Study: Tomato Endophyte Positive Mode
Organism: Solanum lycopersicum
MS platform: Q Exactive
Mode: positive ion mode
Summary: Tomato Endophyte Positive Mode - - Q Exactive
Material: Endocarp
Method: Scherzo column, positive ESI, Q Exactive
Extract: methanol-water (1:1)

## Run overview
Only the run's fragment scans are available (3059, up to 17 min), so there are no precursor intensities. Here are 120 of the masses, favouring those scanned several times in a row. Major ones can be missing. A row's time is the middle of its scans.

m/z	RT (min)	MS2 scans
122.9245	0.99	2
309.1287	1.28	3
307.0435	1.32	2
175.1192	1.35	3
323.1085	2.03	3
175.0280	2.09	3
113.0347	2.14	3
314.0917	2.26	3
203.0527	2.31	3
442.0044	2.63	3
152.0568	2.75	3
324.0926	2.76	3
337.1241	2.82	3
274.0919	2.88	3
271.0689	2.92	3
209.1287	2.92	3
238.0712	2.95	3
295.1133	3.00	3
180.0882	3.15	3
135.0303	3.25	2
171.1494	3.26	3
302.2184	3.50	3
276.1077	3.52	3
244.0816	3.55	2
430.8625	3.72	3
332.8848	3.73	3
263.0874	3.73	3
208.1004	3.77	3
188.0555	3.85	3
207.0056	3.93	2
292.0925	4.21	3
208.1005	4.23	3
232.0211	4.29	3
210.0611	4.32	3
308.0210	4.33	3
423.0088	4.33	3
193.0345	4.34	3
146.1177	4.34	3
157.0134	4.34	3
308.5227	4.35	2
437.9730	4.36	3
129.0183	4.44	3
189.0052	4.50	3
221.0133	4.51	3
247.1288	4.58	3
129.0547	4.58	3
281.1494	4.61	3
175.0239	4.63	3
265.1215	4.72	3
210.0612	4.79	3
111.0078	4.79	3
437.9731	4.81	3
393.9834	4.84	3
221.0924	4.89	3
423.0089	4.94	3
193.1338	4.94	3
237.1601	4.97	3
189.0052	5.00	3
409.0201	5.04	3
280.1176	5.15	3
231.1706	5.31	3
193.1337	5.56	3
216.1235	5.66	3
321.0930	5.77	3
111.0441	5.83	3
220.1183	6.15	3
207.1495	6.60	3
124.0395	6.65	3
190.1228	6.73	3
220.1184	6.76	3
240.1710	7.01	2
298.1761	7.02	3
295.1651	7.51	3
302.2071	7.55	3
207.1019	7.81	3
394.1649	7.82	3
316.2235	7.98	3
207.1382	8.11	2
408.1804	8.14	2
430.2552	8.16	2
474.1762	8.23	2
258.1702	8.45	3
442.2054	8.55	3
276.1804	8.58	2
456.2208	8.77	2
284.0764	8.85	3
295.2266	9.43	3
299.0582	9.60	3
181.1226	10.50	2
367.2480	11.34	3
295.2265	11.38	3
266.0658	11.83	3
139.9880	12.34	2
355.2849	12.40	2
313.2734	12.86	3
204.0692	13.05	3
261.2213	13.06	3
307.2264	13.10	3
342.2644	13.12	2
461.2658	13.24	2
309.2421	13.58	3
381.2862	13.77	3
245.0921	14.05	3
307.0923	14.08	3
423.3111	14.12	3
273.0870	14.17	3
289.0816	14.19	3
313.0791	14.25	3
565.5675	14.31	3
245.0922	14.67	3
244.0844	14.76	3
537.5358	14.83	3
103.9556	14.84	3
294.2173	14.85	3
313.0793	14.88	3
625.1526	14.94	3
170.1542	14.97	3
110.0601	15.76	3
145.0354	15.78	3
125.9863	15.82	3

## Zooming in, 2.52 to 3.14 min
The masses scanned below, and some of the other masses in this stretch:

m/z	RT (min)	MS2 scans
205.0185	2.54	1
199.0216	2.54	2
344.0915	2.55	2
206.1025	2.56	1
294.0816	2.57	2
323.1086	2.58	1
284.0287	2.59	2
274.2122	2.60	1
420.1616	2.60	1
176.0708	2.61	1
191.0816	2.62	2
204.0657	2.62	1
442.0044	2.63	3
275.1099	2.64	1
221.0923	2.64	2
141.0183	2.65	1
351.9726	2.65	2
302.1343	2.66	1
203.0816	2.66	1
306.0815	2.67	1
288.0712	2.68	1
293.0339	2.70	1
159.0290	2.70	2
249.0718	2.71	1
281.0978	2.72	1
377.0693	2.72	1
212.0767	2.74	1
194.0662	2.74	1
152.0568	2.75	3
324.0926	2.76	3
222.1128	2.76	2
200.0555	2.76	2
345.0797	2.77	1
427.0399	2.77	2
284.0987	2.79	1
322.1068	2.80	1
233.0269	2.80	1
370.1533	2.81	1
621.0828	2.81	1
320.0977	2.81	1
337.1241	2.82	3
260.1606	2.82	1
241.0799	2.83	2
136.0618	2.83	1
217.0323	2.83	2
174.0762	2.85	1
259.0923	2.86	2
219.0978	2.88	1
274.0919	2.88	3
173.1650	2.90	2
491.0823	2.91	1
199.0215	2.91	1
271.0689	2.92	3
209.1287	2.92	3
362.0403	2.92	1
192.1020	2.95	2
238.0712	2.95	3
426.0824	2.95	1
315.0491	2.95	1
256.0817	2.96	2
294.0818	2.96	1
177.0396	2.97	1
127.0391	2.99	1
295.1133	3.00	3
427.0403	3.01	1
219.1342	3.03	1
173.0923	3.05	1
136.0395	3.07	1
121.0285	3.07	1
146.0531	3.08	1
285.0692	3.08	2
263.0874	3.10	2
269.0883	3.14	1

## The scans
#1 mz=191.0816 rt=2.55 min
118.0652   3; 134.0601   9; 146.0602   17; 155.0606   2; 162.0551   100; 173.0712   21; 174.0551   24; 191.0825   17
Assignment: Ion C10H11N2O2+, likely [M+H]+ of C10H10N2O2; structure open.
Assigned peaks:
134.0601 C8H8NO+ (loss of C2H3NO)
146.0602 C9H8NO+ (loss of CH3NO)
162.0551 C9H8NO2+ (loss of CH3N)
173.0712 C10H9N2O+ (loss of H2O)
174.0551 C10H8NO2+ (loss of NH3)
191.0825 precursor

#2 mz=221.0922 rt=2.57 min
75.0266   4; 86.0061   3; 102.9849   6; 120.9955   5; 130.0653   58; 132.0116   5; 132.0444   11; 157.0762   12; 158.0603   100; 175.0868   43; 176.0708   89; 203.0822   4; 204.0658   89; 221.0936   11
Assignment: Tentatively Oxindolylalanine, NC(CC1C(=O)Nc2ccccc21)C(=O)O (C11H12N2O3, [M+H]+).
Ranked candidates for C11H12N2O3 [M+H]+:
Oxindolylalanine, NC(CC1C(=O)Nc2ccccc21)C(=O)O, p=0.60
2-amino-3-(5-hydroxy-1H-indol-4-yl)propanoic acid, NC(Cc1c(O)ccc2[nH]ccc12)C(=O)O, p=0.04
3-(4-oxo-2,3-dihydro-1H-quinazolin-2-yl)propanoic acid, O=C(O)CCC1NC(=O)c2ccccc2N1, p=0.03
not listed, p=0.33
Assigned peaks:
130.0653 C9H8N+ (loss of C2H5NO3)
132.0444 C8H6NO+ (loss of C3H7NO2)
157.0762 C10H9N2+ (loss of CH2O2 + H2O)
158.0603 C10H8NO+ (loss of CH5NO2)
175.0868 C10H11N2O+ (loss of CH2O2)
176.0708 C10H10NO2+ (loss of CH3NO)
203.0822 C11H11N2O2+ (loss of H2O)
204.0658 C11H10NO3+ (loss of NH3)
221.0936 precursor

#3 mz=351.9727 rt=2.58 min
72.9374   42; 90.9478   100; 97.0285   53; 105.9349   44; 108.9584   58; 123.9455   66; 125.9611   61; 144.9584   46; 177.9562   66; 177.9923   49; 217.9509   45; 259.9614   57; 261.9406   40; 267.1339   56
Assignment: Reads as inorganic or metal-containing ion.

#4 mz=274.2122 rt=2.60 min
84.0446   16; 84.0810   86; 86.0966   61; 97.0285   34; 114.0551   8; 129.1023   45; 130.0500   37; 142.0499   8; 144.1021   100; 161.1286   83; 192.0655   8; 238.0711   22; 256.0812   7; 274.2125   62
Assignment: Ion C13H28N3O3+, likely [M+H]+ of C13H27N3O3; structure open. Likely class: Carboxylic acids and derivatives.
Assigned peaks:
84.0446 C4H6NO+
84.0810 C5H10N+
86.0966 C5H12N+
97.0285 C5H5O2+
114.0551 C5H8NO2+
129.1023 C6H13N2O+
130.0500 C5H8NO3+
142.0499 C6H8NO3+
144.1021 C7H14NO2+
161.1286 C7H17N2O2+
274.2125 precursor

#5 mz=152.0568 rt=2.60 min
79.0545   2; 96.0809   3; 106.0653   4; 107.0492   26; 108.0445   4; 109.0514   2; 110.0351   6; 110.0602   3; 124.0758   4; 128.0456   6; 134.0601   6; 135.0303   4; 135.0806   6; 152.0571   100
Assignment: The ion is C5H6N5O+.

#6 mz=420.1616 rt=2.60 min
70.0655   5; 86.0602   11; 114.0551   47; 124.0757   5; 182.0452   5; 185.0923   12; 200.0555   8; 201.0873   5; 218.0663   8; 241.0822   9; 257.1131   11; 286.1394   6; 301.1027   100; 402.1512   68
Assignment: Ion C16H26N3O10+, likely [M+H]+ of C16H25N3O10; structure open.
Assigned peaks:
70.0655 C4H8N+
86.0602 C4H8NO+
114.0551 C5H8NO2+
124.0757 C7H10NO+
182.0452 C8H8NO4+
185.0923 C8H13N2O3+
200.0555 C8H10NO5+
201.0873 C8H13N2O4+
218.0663 C8H12NO6+
241.0822 C10H13N2O5+
257.1131 C11H17N2O5+
286.1394 C12H20N3O5+
301.1027 C12H17N2O7+
402.1512 C16H24N3O9+ (loss of H2O)

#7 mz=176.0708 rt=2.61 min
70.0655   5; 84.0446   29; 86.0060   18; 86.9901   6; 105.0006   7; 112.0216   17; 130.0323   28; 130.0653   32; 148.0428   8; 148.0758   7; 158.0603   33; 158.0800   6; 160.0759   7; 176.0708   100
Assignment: Ion C10H10NO2+, likely [M+H]+ of C10H9NO2; structure open.

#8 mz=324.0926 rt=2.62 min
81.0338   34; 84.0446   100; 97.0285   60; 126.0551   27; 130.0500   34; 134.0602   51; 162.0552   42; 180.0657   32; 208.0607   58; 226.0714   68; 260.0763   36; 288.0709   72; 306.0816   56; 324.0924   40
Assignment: Level 3: related to the [M+H]+ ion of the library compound, O=CC(NC(CCC(=O)O)C(=O)O)C(O)C(O)C(O)CO, with +O -H2 (+13.9793 Da). Ion C11H18NO10+, neutral C11H17NO10. The scaffold is a hypothesis.
Assigned peaks:
84.0446 C4H6NO+
97.0285 C5H5O2+
126.0551 C6H8NO2+
130.0500 C5H8NO3+
180.0657 C9H10NO3+
208.0607 C10H10NO4+
226.0714 C10H12NO5+
260.0763 C10H14NO7+ (loss of CH2O2 + H2O)
288.0709 C11H14NO8+ (loss of 2 H2O)
306.0816 C11H16NO9+ (loss of H2O)
324.0924 precursor

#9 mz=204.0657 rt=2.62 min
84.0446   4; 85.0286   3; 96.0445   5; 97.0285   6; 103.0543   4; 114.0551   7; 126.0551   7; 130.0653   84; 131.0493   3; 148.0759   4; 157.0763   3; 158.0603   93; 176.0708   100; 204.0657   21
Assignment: Appears at about the same time as scan 2, and the two masses fit one molecule, C11H12N2O3, as [M+H]+ there and [M+H-NH3]+ here. So this ion is probably C11H10NO3+.
Assigned peaks:
84.0446 C4H6NO+
96.0445 C5H6NO+
97.0285 C5H5O2+
130.0653 C9H8N+ (loss of C2H2O3)
158.0603 C10H8NO+ (loss of CH2O2)
176.0708 C10H10NO2+ (loss of CO)
204.0657 precursor

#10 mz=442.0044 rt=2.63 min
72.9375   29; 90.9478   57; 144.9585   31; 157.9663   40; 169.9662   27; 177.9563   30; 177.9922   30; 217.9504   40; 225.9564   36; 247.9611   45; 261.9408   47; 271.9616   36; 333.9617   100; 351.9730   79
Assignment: Reads as inorganic or metal-containing ion.

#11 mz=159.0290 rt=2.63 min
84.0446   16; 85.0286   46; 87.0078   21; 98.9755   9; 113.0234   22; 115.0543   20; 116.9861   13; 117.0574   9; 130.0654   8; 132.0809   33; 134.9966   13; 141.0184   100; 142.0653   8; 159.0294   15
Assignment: The ion is C6H7O5+. Another ion of the same compound would help confirm this.
Assigned peaks:
85.0286 C4H5O2+ (loss of C2H2O3)
87.0078 C3H3O3+ (loss of C3H4O2)
113.0234 C5H5O3+ (loss of CH2O2)
141.0184 C6H5O4+ (loss of H2O)
159.0294 precursor

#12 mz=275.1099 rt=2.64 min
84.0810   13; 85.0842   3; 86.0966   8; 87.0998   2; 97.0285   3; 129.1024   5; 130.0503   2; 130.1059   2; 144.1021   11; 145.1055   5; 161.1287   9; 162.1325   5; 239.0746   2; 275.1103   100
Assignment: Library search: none. Formula: undetermined. Small ions: 144.1021 C7H14NO2+, 130.0503 C5H8NO3+, 129.1024 C6H13N2O+, 97.0285 C5H5O2+, 86.0966 C5H12N+, 84.0810 C5H10N+.

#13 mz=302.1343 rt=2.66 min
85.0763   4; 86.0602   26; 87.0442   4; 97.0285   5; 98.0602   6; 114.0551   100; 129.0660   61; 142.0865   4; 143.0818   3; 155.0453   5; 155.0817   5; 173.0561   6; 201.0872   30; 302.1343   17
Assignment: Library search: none. Formula candidates: C12H20N3O6+ 0.62. The first would be C12H19N3O6 as [M+H]+. Assuming C12H20N3O6+: fragments: 201.0872 C8H13N2O4+, 173.0561 C6H9N2O4+, 155.0817 C7H11N2O2+, 155.0453 C6H7N2O3+, 142.0865 C7H12NO2+, 129.0660 C5H9N2O2+, 114.0551 C5H8NO2+, 98.0602 C5H8NO+, 97.0285 C5H5O2+, 87.0442 C4H7O2+, 86.0602 C4H8NO+.

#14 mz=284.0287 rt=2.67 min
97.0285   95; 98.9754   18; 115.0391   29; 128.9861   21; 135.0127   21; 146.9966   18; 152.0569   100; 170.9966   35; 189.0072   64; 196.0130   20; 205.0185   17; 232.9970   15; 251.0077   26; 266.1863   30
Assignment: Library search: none. Formula: undetermined. Small ions: 97.0285 C5H5O2+.

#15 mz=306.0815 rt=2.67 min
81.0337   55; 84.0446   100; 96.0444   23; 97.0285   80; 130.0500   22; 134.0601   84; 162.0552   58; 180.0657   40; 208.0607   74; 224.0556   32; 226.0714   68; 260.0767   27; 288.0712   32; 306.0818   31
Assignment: Reads as calcium adduct ion (CaC5H20N3O9+).

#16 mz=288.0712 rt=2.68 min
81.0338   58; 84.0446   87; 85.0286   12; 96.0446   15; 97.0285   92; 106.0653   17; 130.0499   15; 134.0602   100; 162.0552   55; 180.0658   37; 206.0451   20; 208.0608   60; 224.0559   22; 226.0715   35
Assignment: Elutes with scan 8, and together they fit one molecule, C11H17NO10, as [M+H]+ there and [M+H-2H2O]+ here. The ion is then C11H14NO8+.
Assigned peaks:
81.0338 C5H5O+
84.0446 C4H6NO+
85.0286 C4H5O2+
96.0446 C5H6NO+
97.0285 C5H5O2+
106.0653 C7H8N+
130.0499 C5H8NO3+
134.0602 C8H8NO+
162.0552 C9H8NO2+
180.0658 C9H10NO3+
206.0451 C10H8NO4+
208.0608 C10H10NO4+ (loss of CH4O4)
224.0559 C10H10NO5+ (loss of CH2O2 + H2O)
226.0715 C10H12NO5+ (loss of CH2O3)

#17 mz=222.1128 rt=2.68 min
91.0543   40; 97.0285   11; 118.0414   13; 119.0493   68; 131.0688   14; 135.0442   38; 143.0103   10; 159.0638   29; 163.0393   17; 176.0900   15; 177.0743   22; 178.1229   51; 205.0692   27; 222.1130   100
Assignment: Ion C12H16NO3+, likely [M+H]+ of C12H15NO3; structure open.
Assigned peaks:
91.0543 C7H7+
97.0285 C5H5O2+
118.0414 C8H6O+•
119.0493 C8H7O+
135.0442 C8H7O2+ (loss of C4H9NO)
163.0393 C9H7O3+ (loss of C3H9N)
178.1229 C11H16NO+ (loss of CO2)
222.1130 precursor

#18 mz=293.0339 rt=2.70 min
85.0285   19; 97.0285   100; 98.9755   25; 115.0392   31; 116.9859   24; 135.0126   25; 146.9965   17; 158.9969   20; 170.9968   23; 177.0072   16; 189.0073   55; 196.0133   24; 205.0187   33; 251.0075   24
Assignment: Reads as calcium adduct ion (CaC9H16NO5Cl+).

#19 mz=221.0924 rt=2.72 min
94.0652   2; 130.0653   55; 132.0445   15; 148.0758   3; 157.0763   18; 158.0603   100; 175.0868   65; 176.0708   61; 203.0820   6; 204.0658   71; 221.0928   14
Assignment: Tentatively Oxindolylalanine, NC(CC1C(=O)Nc2ccccc21)C(=O)O (C11H12N2O3, [M+H]+).
Ranked candidates for C11H12N2O3 [M+H]+:
Oxindolylalanine, NC(CC1C(=O)Nc2ccccc21)C(=O)O, p=0.60
2-amino-3-(5-hydroxy-1H-indol-4-yl)propanoic acid, NC(Cc1c(O)ccc2[nH]ccc12)C(=O)O, p=0.04
3-(4-oxo-2,3-dihydro-1H-quinazolin-2-yl)propanoic acid, O=C(O)CCC1NC(=O)c2ccccc2N1, p=0.03
not listed, p=0.33
Assigned peaks:
130.0653 C9H8N+ (loss of C2H5NO3)
132.0445 C8H6NO+ (loss of C3H7NO2)
157.0763 C10H9N2+ (loss of CH2O2 + H2O)
158.0603 C10H8NO+ (loss of CH5NO2)
175.0868 C10H11N2O+ (loss of CH2O2)
176.0708 C10H10NO2+ (loss of CH3NO)
203.0820 C11H11N2O2+ (loss of H2O)
204.0658 C11H10NO3+ (loss of NH3)
221.0928 precursor

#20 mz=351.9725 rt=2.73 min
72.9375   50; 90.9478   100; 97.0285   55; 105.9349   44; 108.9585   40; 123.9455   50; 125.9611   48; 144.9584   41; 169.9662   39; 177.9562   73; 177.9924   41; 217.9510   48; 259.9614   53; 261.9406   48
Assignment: Reads as inorganic or metal-containing ion.

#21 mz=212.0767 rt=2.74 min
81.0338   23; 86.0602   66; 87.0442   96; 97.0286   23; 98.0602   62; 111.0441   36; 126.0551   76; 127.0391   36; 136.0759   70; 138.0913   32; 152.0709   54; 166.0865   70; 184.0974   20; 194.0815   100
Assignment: The ion is C6H14NO7+. Another ion of the same compound would help confirm this.

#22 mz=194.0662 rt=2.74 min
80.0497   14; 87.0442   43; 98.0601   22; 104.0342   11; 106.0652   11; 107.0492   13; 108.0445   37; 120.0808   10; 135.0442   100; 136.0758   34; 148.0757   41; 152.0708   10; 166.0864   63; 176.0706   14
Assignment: The ion is C6H12NO6+. Another ion of the same compound would help confirm this.

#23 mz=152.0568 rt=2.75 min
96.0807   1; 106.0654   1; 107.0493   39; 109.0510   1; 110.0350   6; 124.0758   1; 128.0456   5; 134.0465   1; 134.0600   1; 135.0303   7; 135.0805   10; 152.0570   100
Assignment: The ion is C5H6N5O+.

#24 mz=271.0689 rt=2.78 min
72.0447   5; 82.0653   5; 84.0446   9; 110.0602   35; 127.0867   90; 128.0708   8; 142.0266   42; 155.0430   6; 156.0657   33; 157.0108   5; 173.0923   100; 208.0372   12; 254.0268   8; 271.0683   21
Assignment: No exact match. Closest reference: a known compound, O=C(O)CCC(NCCOP(=O)(O)O)C(=O)O ([M+H]+ 272.0530), shifted by -0.9840 (+HN -O). Likely C7H15N2O7P, observed as [M+H]+. The formula is firmer than the structure.
Assigned peaks:
82.0653 C5H8N+
84.0446 C4H6NO+
110.0602 C6H8NO+
127.0867 C6H11N2O+
128.0708 C6H10NO2+
173.0923 C7H13N2O3+ (loss of H3PO4)
271.0683 precursor

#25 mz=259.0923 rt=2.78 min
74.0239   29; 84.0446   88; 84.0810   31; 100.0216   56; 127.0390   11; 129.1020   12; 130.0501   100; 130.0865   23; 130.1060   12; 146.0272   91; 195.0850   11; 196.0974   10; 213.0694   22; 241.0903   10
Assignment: The ion is C10H15N2O6+. This scan alone may not settle the call.
Assigned peaks:
74.0239 C2H4NO2+
84.0446 C4H6NO+
84.0810 C5H10N+
127.0390 C6H7O3+
129.1020 C6H13N2O+
130.0501 C5H8NO3+
130.0865 C6H12NO2+

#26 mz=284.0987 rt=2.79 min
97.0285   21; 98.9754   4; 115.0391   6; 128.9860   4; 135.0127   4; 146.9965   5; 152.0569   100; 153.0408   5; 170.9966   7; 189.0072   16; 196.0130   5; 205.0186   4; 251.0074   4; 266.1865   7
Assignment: Ion C10H14N5O5+, likely [M+H]+ of C10H13N5O5; structure open.
Assigned peaks:
97.0285 C5H5O2+
115.0391 C5H7O3+
152.0569 C5H6N5O+
153.0408 C5H5N4O2+

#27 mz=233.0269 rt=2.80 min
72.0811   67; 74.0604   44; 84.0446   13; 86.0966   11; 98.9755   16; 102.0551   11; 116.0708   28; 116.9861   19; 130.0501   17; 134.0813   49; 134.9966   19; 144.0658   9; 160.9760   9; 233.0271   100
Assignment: Reads as inorganic or metal-containing ion. This scan alone may not settle the call.

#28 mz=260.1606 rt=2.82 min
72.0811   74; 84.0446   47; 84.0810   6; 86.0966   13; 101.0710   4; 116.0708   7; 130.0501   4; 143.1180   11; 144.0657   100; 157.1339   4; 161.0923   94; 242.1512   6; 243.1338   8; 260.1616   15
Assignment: Ion C11H22N3O4+, likely [M+H]+ of C11H21N3O4; structure open.
Ranked candidates for C11H21N3O4 [M+H]+:
COC(=O)C(CCC(N)=O)NC(=O)C(N)C(C)C (in silico), p=0.14
not listed, p=0.86
Assigned peaks:
72.0811 C4H10N+
84.0446 C4H6NO+
84.0810 C5H10N+
86.0966 C5H12N+
116.0708 C5H10NO2+
130.0501 C5H8NO3+
143.1180 C7H15N2O+
144.0657 C6H10NO3+
161.0923 C6H13N2O3+ (loss of C5H9NO)
242.1512 C11H20N3O3+ (loss of H2O)
243.1338 C11H19N2O4+ (loss of NH3)
260.1616 precursor

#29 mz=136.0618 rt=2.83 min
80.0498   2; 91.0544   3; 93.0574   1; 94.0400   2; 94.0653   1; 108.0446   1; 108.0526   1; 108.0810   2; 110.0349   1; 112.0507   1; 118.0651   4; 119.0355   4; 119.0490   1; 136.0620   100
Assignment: The ion is C5H6N5+.

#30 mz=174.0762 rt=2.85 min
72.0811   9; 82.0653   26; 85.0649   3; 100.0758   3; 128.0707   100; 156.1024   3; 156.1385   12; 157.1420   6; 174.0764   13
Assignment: Ion C7H12NO4+, likely [M+H]+ of C7H11NO4; structure open. Likely class: Carboxylic acids and derivatives.
Assigned peaks:
72.0811 C4H10N+
82.0653 C5H8N+ (loss of C2H4O4)
128.0707 C6H10NO2+ (loss of CH2O2)
174.0764 precursor

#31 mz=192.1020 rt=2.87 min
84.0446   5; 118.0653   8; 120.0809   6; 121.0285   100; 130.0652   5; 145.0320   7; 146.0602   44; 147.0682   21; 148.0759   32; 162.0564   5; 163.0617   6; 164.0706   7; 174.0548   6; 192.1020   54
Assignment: The ion is C11H14NO2+.
Assigned peaks:
84.0446 C4H6NO+
118.0653 C8H8N+ (loss of C3H6O2)
120.0809 C8H10N+ (loss of C3H4O2)
121.0285 C7H5O2+ (loss of C4H9N)
130.0652 C9H8N+ (loss of C2H6O2)
146.0602 C9H8NO+ (loss of C2H6O)
147.0682 C9H9NO+•
148.0759 C9H10NO+ (loss of C2H4O)
164.0706 C9H10NO2+ (loss of C2H4)
192.1020 precursor

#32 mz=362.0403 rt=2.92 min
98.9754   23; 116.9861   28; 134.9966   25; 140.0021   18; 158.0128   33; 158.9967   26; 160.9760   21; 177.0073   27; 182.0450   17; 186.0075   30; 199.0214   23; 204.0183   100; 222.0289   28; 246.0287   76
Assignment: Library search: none. Formula: undetermined. Precursor loses C6H8O6 to 186.0075.

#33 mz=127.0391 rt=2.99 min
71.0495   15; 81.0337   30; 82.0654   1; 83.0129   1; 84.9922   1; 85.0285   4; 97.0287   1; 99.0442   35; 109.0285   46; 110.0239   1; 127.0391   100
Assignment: The ion is C6H7O3+.
Assigned peaks:
71.0495 C4H7O+ (loss of C2O2)
81.0337 C5H5O+ (loss of CH2O2)
85.0285 C4H5O2+ (loss of C2H2O)
99.0442 C5H7O2+ (loss of CO)
109.0285 C6H5O2+ (loss of H2O)
127.0391 precursor

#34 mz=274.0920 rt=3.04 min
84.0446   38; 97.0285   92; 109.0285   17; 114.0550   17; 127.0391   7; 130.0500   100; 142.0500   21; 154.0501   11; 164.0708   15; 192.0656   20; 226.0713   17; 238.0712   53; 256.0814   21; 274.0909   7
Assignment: The ion is C11H16NO7+.
Ranked candidates for C11H17NO8 [M+H-H2O]+:
N-Fructosyl pyroglutamate, O=C(O)C1CCC(=O)N1CC1(O)OC(CO)C(O)C1O, p=0.12
O=C(O)C1CCC(=O)N1CC1(O)OCC(O)C(O)C1O, p=0.07
O=C(CN1C(=O)CCC1C(=O)O)C(O)C(O)C(O)CO, p=0.04
not listed, p=0.77
Assigned peaks:
84.0446 C4H6NO+
97.0285 C5H5O2+
109.0285 C6H5O2+
114.0550 C5H8NO2+
127.0391 C6H7O3+
130.0500 C5H8NO3+
142.0500 C6H8NO3+
154.0501 C7H8NO3+
164.0708 C9H10NO2+
192.0656 C10H10NO3+
226.0713 C10H12NO5+ (loss of CH4O2)
238.0712 C11H12NO5+ (loss of 2 H2O)
256.0814 C11H14NO6+ (loss of H2O)
274.0909 precursor

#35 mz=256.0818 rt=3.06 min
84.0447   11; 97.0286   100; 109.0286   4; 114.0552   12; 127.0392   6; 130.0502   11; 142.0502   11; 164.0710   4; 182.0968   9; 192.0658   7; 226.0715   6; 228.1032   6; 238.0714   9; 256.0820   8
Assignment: The ion is C11H14NO6+.
Assigned peaks:
84.0447 C4H6NO+
97.0286 C5H5O2+
109.0286 C6H5O2+
114.0552 C5H8NO2+
127.0392 C6H7O3+
130.0502 C5H8NO3+
142.0502 C6H8NO3+
192.0658 C10H10NO3+ (loss of CH2O2 + H2O)
226.0715 C10H12NO5+ (loss of CH2O)
238.0714 C11H12NO5+ (loss of H2O)
256.0820 precursor

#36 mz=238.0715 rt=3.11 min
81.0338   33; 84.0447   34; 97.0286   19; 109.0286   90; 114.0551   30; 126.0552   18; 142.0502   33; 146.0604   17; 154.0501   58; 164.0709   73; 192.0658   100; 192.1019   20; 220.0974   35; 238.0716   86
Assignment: Ion C11H12NO5+, likely [M+H]+ of C11H11NO5; structure open.
Ranked candidates for C11H11NO5 [M+H]+:
O=C(CN1C(=O)CCC1C(=O)O)c1ccco1, p=0.38
not listed, p=0.62
Assigned peaks:
81.0338 C5H5O+
84.0447 C4H6NO+
97.0286 C5H5O2+
109.0286 C6H5O2+
114.0551 C5H8NO2+
126.0552 C6H8NO2+
142.0502 C6H8NO3+ (loss of C5H4O2)
146.0604 C9H8NO+ (loss of C2H4O4)
154.0501 C7H8NO3+ (loss of C4H4O2)
164.0709 C9H10NO2+ (loss of C2H2O3)
192.0658 C10H10NO3+ (loss of CH2O2)
238.0716 precursor

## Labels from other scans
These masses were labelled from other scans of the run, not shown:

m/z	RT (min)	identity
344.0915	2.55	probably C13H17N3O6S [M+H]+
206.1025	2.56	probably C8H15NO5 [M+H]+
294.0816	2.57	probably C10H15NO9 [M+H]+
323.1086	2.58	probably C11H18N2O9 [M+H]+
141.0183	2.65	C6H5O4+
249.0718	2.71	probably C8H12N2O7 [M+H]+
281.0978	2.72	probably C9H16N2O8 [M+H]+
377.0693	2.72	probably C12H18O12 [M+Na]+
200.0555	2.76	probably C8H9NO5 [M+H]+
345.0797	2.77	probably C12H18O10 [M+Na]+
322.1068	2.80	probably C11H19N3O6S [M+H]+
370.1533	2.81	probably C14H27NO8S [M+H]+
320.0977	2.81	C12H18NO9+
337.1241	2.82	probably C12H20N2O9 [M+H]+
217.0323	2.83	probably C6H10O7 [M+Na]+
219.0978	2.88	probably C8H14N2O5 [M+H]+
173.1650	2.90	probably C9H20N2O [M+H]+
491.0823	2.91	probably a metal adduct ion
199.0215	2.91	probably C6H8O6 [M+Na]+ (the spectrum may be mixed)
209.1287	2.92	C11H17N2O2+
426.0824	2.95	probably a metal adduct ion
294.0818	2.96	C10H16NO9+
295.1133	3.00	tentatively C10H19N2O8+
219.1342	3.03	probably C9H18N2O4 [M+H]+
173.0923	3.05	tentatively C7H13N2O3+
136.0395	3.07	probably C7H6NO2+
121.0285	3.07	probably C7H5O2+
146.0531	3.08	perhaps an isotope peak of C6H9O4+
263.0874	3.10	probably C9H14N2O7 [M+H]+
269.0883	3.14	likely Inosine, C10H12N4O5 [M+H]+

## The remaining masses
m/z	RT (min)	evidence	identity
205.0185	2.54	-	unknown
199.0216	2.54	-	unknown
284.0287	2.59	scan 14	unknown
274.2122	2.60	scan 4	probably C13H27N3O3 [M+H]+
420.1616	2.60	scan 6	probably C16H25N3O10 [M+H]+
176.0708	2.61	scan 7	probably C10H9NO2 [M+H]+
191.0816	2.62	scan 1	probably C10H10N2O2 [M+H]+
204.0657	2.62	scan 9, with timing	probably [M+H-NH3]+ of the molecule that gives 221.0923 (tentatively Oxindolylalanine)
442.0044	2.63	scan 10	probably an inorganic or metal-containing ion
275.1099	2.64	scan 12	unknown
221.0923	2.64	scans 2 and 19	tentatively Oxindolylalanine, C11H12N2O3 [M+H]+
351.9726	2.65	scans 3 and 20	probably an inorganic or metal-containing ion
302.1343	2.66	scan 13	unknown
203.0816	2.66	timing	probably [M+H-H2O]+ of the molecule that gives 221.0923 (tentatively Oxindolylalanine)
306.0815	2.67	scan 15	probably a calcium adduct ion
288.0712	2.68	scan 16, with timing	probably [M+H-2H2O]+ of the molecule that gives 324.0926 (C11H17NO10)
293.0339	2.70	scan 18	probably a calcium adduct ion
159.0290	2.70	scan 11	probably C6H7O5+
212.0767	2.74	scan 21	probably C6H14NO7+
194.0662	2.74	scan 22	probably C6H12NO6+
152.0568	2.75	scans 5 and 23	probably C5H6N5O+
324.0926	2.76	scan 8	probably C11H17NO10 [M+H]+
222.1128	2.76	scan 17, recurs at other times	probably C12H15NO3 [M+H]+ (perhaps background, or a peak's tail)
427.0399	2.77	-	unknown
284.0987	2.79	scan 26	probably C10H13N5O5 [M+H]+
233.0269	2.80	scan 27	probably an inorganic or metal-containing ion
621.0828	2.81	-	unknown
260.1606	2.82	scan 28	probably C11H21N3O4 [M+H]+
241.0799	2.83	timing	probably [M+Na]+ of the molecule that gives 219.0978 (C8H14N2O5)
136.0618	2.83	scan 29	probably C5H6N5+
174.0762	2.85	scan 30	probably C7H11NO4 [M+H]+
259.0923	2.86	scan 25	probably C10H15N2O6+
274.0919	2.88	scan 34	C11H16NO7+
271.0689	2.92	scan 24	probably C7H15N2O7P [M+H]+
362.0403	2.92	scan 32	unknown
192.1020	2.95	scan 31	C11H14NO2+
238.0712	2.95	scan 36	probably C11H11NO5 [M+H]+
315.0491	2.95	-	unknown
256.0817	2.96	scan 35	C11H14NO6+
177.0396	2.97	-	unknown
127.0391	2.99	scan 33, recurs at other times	C6H7O3+ (perhaps background, or a peak's tail)
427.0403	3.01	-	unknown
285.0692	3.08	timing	probably [M+Na]+ of the molecule that gives 263.0874 (C9H14N2O7)

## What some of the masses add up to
- At 2.64 min, 3 masses probably come from one molecule, tentatively Oxindolylalanine (C11H12N2O3): 221.0923 [M+H]+, 203.0816 [M+H-H2O]+ and 204.0657 [M+H-NH3]+.
- At 2.76 min, 2 masses probably come from one molecule, C11H17NO10: 324.0926 [M+H]+ and 288.0712 [M+H-2H2O]+.
- At 2.88 min, 2 masses probably come from one molecule, C8H14N2O5: 219.0978 [M+H]+ and 241.0799 [M+Na]+.
- At 3.10 min, 2 masses probably come from one molecule, C9H14N2O7: 263.0874 [M+H]+ and 285.0692 [M+Na]+.